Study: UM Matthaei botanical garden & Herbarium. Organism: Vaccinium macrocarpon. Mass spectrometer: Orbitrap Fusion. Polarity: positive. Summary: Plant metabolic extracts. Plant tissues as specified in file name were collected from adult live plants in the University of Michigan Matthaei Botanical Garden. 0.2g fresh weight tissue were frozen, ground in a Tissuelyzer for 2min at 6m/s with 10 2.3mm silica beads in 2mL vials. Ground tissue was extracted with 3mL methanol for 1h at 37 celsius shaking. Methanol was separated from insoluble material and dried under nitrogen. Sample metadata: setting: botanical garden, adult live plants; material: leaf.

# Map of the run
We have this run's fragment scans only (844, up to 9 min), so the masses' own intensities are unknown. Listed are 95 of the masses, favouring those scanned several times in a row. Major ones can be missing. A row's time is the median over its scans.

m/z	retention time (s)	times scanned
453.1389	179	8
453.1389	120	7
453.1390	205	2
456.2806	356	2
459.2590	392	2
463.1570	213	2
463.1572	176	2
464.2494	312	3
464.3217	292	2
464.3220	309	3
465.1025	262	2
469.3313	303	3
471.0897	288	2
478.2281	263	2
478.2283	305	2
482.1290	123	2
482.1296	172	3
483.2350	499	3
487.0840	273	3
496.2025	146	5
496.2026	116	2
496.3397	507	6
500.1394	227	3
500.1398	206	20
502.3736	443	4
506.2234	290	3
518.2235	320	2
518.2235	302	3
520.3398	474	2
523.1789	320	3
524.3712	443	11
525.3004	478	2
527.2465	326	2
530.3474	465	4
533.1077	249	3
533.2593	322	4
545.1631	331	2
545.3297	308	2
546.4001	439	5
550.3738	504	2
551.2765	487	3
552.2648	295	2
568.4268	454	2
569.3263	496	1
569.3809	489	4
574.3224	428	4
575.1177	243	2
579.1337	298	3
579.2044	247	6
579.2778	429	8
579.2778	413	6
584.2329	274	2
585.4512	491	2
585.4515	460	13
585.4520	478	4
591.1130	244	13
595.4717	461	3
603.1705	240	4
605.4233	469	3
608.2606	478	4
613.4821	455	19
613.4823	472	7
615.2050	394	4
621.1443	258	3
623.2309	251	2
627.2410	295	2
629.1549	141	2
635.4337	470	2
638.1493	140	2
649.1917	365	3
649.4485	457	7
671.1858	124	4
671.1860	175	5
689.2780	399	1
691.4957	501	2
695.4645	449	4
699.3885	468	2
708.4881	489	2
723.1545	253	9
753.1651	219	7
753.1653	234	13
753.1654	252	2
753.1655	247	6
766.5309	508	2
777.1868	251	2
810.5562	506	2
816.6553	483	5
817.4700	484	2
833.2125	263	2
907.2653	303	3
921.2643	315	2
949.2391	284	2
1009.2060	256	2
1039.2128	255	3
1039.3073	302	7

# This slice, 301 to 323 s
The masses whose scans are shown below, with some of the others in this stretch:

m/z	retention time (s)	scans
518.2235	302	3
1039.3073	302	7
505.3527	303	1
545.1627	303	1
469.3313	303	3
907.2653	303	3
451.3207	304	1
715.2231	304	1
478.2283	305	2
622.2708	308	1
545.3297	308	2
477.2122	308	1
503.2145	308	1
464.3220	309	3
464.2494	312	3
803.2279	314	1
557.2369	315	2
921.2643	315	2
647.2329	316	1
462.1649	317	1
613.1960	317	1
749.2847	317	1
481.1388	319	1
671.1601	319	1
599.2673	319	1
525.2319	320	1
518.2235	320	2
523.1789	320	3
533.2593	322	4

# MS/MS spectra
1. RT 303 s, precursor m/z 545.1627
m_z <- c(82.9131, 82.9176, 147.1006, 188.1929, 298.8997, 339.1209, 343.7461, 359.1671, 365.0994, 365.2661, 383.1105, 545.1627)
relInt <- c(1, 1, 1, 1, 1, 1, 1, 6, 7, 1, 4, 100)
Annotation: Ion formula probably C25H30NaO12+. Estimated probability 0.87.
Annotated peaks: 339.1209 C18H20NaO5+; 365.0994 C19H18NaO6+; 383.1105 C19H20NaO7+; 545.1627 C25H30NaO12+ (precursor)

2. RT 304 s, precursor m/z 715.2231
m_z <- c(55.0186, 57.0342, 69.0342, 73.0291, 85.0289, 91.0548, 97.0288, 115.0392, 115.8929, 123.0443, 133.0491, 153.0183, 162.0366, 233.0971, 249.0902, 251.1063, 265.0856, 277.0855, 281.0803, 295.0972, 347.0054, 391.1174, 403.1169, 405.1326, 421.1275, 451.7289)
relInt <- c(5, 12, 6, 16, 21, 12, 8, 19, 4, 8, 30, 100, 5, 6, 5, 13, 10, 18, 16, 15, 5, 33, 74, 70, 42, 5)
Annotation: Neutral losses: C12H20O10 to 391.1174. Ranked ion formulas (unconfirmed): C35H39O16+ 0.82. If right, neutral C35H38O16, [M+H]+. If C35H39O16+: assigned product ions: 421.1275 C24H21O7+, 405.1326 C24H21O6+, 403.1169 C24H19O6+, 391.1174 C23H19O6+, 295.0972 C18H15O4+, 281.0803 C17H13O4+, 277.0855 C18H13O3+, 265.0856 C17H13O3+, 251.1063 C17H15O2+, 249.0902 C17H13O2+, 233.0971 C17H13O+, 153.0183 C7H5O4+, 133.0491 C5H9O4+, 123.0443 C7H7O2+, 115.0392 C5H7O3+, 97.0288 C5H5O2+, 91.0548 C7H7+, 85.0289 C4H5O2+, 73.0291 C3H5O2+, 69.0342 C4H5O+, 57.0342 C3H5O+, 55.0186 C3H3O+.

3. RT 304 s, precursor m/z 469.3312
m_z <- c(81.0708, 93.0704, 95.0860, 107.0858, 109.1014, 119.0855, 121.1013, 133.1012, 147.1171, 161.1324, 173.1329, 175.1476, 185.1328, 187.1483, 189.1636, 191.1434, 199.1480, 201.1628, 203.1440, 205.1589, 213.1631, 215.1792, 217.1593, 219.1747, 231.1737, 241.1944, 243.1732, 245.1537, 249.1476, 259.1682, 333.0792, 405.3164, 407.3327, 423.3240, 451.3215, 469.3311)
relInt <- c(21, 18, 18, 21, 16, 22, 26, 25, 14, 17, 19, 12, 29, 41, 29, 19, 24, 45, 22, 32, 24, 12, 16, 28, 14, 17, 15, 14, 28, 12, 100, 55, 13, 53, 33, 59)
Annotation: Ion formula C30H45O4+; adduct and structure open. Estimated probability 1.00. Likely class: Prenol lipids.
Annotated peaks: 81.0708 C6H9+; 93.0704 C7H9+; 95.0860 C7H11+; 107.0858 C8H11+; 109.1014 C8H13+; 119.0855 C9H11+; 121.1013 C9H13+; 133.1012 C10H13+; 147.1171 C11H15+; 161.1324 C12H17+; 173.1329 C13H17+; 175.1476 C13H19+; 185.1328 C14H17+; 187.1483 C14H19+; 189.1636 C14H21+; 191.1434 C13H19O+; 199.1480 C15H19+; 203.1440 C14H19O+; 205.1589 C14H21O+; 213.1631 C16H21+; 215.1792 C16H23+; 217.1593 C15H21O+; 219.1747 C15H23O+; 231.1737 C16H23O+; 241.1944 C18H25+; 245.1537 C16H21O2+; 249.1476 C15H21O3+; 405.3164 C29H41O+ (loss of CH2O2 + H2O); 407.3327 C29H43O+ (loss of CH2O3); 451.3215 C30H43O3+ (loss of H2O); 469.3311 C30H45O4+ (precursor)

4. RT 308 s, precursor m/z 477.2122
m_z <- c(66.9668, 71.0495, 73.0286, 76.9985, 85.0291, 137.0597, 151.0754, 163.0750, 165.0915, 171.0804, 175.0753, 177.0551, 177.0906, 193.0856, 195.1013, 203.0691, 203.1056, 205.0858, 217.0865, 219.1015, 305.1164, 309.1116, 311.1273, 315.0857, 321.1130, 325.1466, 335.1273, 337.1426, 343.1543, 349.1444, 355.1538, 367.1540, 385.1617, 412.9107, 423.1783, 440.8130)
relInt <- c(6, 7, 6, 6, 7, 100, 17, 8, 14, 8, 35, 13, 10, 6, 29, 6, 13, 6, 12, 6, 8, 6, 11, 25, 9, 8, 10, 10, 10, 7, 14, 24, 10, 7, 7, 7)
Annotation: C25H33O9+; most likely C25H32O9 as [M+H]+. No structure assigned. Estimated probability 0.81.
Annotated peaks: 71.0495 C4H7O+; 73.0286 C3H5O2+; 85.0291 C4H5O2+; 137.0597 C8H9O2+; 151.0754 C9H11O2+; 163.0750 C10H11O2+; 165.0915 C10H13O2+; 171.0804 C12H11O+; 175.0753 C11H11O2+; 177.0551 C10H9O3+; 177.0906 C11H13O2+; 193.0856 C11H13O3+; 195.1013 C11H15O3+; 205.0858 C12H13O3+; 217.0865 C13H13O3+; 219.1015 C13H15O3+; 311.1273 C19H19O4+; 315.0857 C17H15O6+; 343.1543 C20H23O5+; 349.1444 C22H21O4+; 355.1538 C21H23O5+; 367.1540 C22H23O5+

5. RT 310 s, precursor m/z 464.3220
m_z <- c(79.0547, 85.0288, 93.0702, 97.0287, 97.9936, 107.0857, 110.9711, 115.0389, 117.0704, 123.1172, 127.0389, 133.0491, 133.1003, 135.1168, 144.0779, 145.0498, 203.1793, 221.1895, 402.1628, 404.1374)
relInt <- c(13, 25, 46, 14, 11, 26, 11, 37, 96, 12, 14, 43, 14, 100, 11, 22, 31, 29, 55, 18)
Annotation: C23H46NO8+; most likely C23H42O8 as [M+NH4]+. No structure assigned. A better scan would help confirm this. Estimated probability 0.90.
Annotated peaks: 79.0547 C6H7+; 85.0288 C4H5O2+; 93.0702 C7H9+; 97.0287 C5H5O2+; 107.0857 C8H11+; 115.0389 C5H7O3+; 117.0704 C9H9+; 123.1172 C9H15+; 127.0389 C6H7O3+; 133.0491 C5H9O4+; 133.1003 C10H13+; 135.1168 C10H15+; 145.0498 C6H9O4+; 203.1793 C15H23+; 221.1895 C15H25O+

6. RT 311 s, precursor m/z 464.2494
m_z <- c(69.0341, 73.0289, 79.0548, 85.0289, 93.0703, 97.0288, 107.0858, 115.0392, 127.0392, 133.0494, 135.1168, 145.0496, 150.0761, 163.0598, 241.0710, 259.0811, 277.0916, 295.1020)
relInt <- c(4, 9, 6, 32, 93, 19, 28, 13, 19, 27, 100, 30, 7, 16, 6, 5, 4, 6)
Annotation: C21H38NO10+; most likely C21H34O10 as [M+NH4]+. No structure assigned. Estimated probability 0.98. Likely class: Prenol lipids.
Annotated peaks: 69.0341 C4H5O+; 73.0289 C3H5O2+; 79.0548 C6H7+; 85.0289 C4H5O2+; 93.0703 C7H9+; 97.0288 C5H5O2+; 107.0858 C8H11+; 115.0392 C5H7O3+; 127.0392 C6H7O3+; 133.0494 C5H9O4+; 135.1168 C10H15+; 145.0496 C6H9O4+; 150.0761 C5H12NO4+; 163.0598 C6H11O5+; 241.0710 C11H13O6+; 259.0811 C11H15O7+; 277.0916 C11H17O8+; 295.1020 C11H19O9+
Structure candidates for C21H34O10 [M+NH4]+, most likely first: CC1(C)C2CC=C(COC3OC(COC4OCC(O)(CO)C4O)C(O)C(O)C3O)C1C2 (7%); CC1(C)C2CC=C(COC3OC(COC4OC(CO)C(O)C4O)C(O)C(O)C3O)C1C2 (6%); CC1(C)C2C=C(COC3OC(COC4OCC(O)(CO)C4O)C(O)C(O)C3O)CC1C2 (6%); CC1(C)C2CC=C(COC3OC(COC4OCC(O)C(O)C4O)C(O)C(O)C3O)C1C2 (5%); not listed (76%)

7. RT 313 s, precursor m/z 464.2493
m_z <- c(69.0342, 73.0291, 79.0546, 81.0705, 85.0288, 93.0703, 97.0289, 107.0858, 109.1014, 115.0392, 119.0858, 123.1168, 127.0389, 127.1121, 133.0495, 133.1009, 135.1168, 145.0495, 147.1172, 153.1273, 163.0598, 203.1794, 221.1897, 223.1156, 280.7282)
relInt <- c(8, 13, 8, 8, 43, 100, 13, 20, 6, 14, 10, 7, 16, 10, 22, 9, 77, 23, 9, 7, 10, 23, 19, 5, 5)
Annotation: C21H38NO10+; most likely C21H34O10 as [M+NH4]+. No structure assigned. Estimated probability 0.95. Likely class: Prenol lipids.
Annotated peaks: 69.0342 C4H5O+; 73.0291 C3H5O2+; 79.0546 C6H7+; 81.0705 C6H9+; 85.0288 C4H5O2+; 93.0703 C7H9+; 97.0289 C5H5O2+; 107.0858 C8H11+; 109.1014 C8H13+; 115.0392 C5H7O3+; 119.0858 C9H11+; 123.1168 C9H15+; 127.0389 C6H7O3+; 127.1121 C8H15O+; 133.0495 C5H9O4+; 133.1009 C10H13+; 135.1168 C10H15+; 145.0495 C6H9O4+; 147.1172 C11H15+; 153.1273 C10H17O+; 163.0598 C6H11O5+; 203.1794 C15H23+; 221.1897 C15H25O+
Structure candidates for C21H34O10 [M+NH4]+, most likely first: CC1(C)C2CC=C(COC3OC(COC4OCC(O)(CO)C4O)C(O)C(O)C3O)C1C2 (7%); CC1(C)C2CC=C(COC3OC(COC4OC(CO)C(O)C4O)C(O)C(O)C3O)C1C2 (6%); CC1(C)C2C=C(COC3OC(COC4OCC(O)(CO)C4O)C(O)C(O)C3O)CC1C2 (6%); CC1(C)C2CC=C(COC3OC(COC4OCC(O)C(O)C4O)C(O)C(O)C3O)C1C2 (5%); not listed (76%)

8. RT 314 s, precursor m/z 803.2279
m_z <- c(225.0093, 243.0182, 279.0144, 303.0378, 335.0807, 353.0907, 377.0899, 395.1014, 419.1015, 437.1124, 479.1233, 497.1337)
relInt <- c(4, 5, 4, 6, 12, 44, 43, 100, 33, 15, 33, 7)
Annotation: Ion formula probably C38H41O19+. What was isolated is the M+2 isotope of that ion.

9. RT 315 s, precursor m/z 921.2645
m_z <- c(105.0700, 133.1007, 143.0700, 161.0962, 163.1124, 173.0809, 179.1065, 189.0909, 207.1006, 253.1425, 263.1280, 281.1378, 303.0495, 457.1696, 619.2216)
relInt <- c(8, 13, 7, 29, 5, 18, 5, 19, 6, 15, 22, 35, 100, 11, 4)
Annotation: Low-mass fragments fit 133.1007 C10H13+, 105.0700 C8H9+.

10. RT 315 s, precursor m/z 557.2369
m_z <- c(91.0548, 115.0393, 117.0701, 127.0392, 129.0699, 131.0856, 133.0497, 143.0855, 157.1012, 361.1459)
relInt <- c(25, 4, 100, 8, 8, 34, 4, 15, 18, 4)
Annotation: Ranked ion formulas (unconfirmed): C30H37O10+ 0.72. If C30H37O10+: fragments: 157.1012 C12H13+, 143.0855 C11H11+, 133.0497 C5H9O4+, 131.0856 C10H11+, 129.0699 C10H9+, 127.0392 C6H7O3+, 117.0701 C9H9+, 115.0393 C5H7O3+, 91.0548 C7H7+.

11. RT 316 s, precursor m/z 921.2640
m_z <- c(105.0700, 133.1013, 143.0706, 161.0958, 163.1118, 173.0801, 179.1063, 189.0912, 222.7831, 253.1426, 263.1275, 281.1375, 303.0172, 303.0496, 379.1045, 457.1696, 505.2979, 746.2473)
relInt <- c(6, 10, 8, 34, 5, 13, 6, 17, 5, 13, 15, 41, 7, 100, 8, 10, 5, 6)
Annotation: Low-mass fragments fit 143.0706 C7H11O3+, 133.1013 C10H13+, 105.0700 C8H9+.

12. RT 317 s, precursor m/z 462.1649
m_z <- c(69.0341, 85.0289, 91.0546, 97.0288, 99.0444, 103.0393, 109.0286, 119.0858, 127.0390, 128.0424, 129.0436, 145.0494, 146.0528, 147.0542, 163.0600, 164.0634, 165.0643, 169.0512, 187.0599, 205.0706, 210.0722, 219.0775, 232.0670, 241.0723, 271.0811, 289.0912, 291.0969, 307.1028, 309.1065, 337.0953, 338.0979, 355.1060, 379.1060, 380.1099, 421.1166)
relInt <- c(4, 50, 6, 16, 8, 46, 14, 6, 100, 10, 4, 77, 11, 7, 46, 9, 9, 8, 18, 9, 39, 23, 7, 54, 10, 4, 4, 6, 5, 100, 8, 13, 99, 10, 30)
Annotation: Low-mass fragments fit 119.0858 C9H11+, 109.0286 C6H5O2+, 103.0393 C4H7O3+, 99.0444 C5H7O2+, 97.0288 C5H5O2+, 91.0546 C7H7+, 85.0289 C4H5O2+.

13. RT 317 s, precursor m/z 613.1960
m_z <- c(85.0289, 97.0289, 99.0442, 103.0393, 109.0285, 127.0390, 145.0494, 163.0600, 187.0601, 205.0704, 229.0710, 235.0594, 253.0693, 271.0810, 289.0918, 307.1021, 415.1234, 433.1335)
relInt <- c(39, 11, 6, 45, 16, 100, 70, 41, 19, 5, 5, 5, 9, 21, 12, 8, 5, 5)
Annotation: C24H37O18+; most likely C24H36O18 as [M+H]+. No structure assigned. Estimated probability 0.73.
Annotated peaks: 85.0289 C4H5O2+; 97.0289 C5H5O2+; 99.0442 C5H7O2+; 103.0393 C4H7O3+; 109.0285 C6H5O2+; 127.0390 C6H7O3+; 145.0494 C6H9O4+; 163.0600 C6H11O5+; 187.0601 C8H11O5+; 205.0704 C8H13O6+; 229.0710 C10H13O6+; 235.0594 C12H11O5+; 271.0810 C12H15O7+; 289.0918 C12H17O8+; 307.1021 C12H19O9+; 415.1234 C18H23O11+; 433.1335 C18H25O12+

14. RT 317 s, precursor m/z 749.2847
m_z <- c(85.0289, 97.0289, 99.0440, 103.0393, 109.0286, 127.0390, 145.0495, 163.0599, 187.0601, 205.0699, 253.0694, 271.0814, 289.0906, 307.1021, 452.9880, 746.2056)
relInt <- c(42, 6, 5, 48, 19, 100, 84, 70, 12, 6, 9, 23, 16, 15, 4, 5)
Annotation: Low-mass fragments fit 109.0286 C6H5O2+, 103.0393 C4H7O3+, 97.0289 C5H5O2+, 85.0289 C4H5O2+.

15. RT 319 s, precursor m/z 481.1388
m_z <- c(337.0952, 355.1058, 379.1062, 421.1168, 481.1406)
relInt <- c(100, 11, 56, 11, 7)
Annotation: Neutral losses: C2H4O2 to 421.1168. Ranked ion formulas (unconfirmed): C20H25N4O8S+ 0.09.

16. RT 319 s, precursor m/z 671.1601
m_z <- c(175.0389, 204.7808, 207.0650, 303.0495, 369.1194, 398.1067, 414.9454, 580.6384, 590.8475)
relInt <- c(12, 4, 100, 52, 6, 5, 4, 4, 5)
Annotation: [M+H]+ of C32H30O16; a weak lead is COc1cc(C=CC(=O)OCC2OC(Oc3c(-c4ccc(O)c(O)c4)oc4cc(O)cc(O)c4c3=O)C(O)C(O)C2O)cc(OC)c1O or something close to it. Estimated probability 0.52. Likely class: Flavonoids.
Annotated peaks: 175.0389 C10H7O3+; 207.0650 C11H11O4+; 303.0495 C15H11O7+; 369.1194 C17H21O9+
Structure candidates for C32H30O16 [M+H]+, most likely first: COc1cc(C=CC(=O)OCC2OC(Oc3c(-c4ccc(O)c(O)c4)oc4cc(O)cc(O)c4c3=O)C(O)C(O)C2O)cc(OC)c1O (28%); COc1cc(C=CC(=O)OCC2OC(Oc3cc(O)c4c(=O)c(O)c(-c5ccc(O)c(O)c5)oc4c3)C(O)C(O)C2O)cc(OC)c1O (in silico) (7%); COc1cc(C=CC(=O)OCC2OC(Oc3cc4oc(-c5ccc(O)c(O)c5)cc(=O)c4c(O)c3O)C(O)C(O)C2O)cc(OC)c1O (in silico) (4%); not listed (61%)

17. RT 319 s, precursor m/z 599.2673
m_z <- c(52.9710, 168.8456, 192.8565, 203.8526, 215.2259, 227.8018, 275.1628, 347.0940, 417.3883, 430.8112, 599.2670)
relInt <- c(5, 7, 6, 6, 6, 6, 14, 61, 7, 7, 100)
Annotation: Ion formula probably C27H44NaO13+. Estimated probability 0.85.
Annotated peaks: 275.1628 C15H24NaO3+; 347.0940 C12H20NaO10+; 599.2670 C27H44NaO13+ (precursor)

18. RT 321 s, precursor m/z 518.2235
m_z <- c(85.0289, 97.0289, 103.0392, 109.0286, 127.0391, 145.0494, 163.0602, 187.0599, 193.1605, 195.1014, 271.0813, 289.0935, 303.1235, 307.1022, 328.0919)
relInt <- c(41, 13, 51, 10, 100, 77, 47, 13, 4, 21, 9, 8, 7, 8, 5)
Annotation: C23H36NO12+; most likely C23H32O12 as [M+NH4]+. No structure assigned. Estimated probability 1.00. Likely class: Saccharolipids.
Annotated peaks: 85.0289 C4H5O2+; 97.0289 C5H5O2+; 103.0392 C4H7O3+; 109.0286 C6H5O2+; 127.0391 C6H7O3+; 145.0494 C6H9O4+; 163.0602 C6H11O5+; 187.0599 C8H11O5+; 195.1014 C11H15O3+; 271.0813 C12H15O7+; 289.0935 C12H17O8+; 307.1022 C12H19O9+
Structure candidates for C23H32O12 [M+NH4]+, most likely first: C=CCc1cc(OC)c(OC2OC(COC(=O)CC(C)(O)CC(=O)O)C(O)C(O)C2O)c(OC)c1 (in silico) (22%); not listed (78%)

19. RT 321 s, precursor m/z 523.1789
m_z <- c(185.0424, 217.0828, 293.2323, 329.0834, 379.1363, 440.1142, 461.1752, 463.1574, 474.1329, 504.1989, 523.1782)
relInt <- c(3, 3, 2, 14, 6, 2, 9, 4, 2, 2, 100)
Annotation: Comes out with scan 18, and together they fit one molecule, C23H32O12, as [M+NH4]+ there and [M+Na]+ here. So this ion is probably C23H32NaO12+.
Annotated peaks: 185.0424 C6H10NaO5+; 217.0828 C11H14NaO3+; 329.0834 C12H18NaO9+; 379.1363 C17H24NaO8+; 463.1574 C21H28NaO10+ (loss of C2H4O2); 523.1782 C23H32NaO12+ (precursor)
Structure candidates for C23H32O12 [M+Na]+, most likely first: CC=Cc1cc(OC)c(OC2OC(COC(=O)CC(C)(O)CC(=O)O)C(O)C(O)C2O)c(OC)c1 (in silico) (17%); not listed (83%)

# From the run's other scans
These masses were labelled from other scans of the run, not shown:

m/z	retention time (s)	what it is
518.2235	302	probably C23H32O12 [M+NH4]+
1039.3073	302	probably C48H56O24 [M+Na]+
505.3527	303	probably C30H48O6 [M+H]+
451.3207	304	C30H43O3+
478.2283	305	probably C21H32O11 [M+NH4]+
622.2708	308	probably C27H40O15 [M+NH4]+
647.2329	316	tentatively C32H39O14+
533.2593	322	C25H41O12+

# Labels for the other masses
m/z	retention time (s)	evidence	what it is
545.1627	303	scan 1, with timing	tentatively C25H30NaO12+, though it may just be [M+2Na-H]+ of the molecule that gives 518.2235 (C23H32O12)
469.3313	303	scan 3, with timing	probably [M+H-2H2O]+ of the molecule that gives 505.3527 (C30H48O6)
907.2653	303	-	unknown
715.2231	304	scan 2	unknown
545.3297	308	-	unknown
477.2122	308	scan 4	probably C25H32O9 [M+H]+
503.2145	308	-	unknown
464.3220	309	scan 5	probably C23H42O8 [M+NH4]+
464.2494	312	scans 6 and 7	probably C21H34O10 [M+NH4]+
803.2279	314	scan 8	perhaps an isotope peak of C38H41O19+
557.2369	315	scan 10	unknown
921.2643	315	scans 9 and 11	unknown
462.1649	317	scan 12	unknown
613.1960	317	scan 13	probably C24H36O18 [M+H]+
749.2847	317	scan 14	unknown
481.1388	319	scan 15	unknown
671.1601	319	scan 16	tentatively COc1cc(C=CC(=O)OCC2OC(Oc3c(-c4ccc(O)c(O)c4)oc4cc(O)cc(O)c4c3=O)C(O)C(O)C2O)cc(OC)c1O or an isomer, C32H30O16 [M+H]+
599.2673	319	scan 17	tentatively C27H44NaO13+
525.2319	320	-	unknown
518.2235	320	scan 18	probably C23H32O12 [M+NH4]+
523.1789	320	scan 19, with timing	probably [M+Na]+ of the molecule that gives 518.2235 (C23H32O12)

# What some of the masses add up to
- At 303 s, 2 masses probably come from one molecule, C30H48O6: 505.3527 [M+H]+ and 469.3313 [M+H-2H2O]+.
- At 320 s, 2 masses probably come from one molecule, C23H32O12: 518.2235 [M+NH4]+ and 523.1789 [M+Na]+.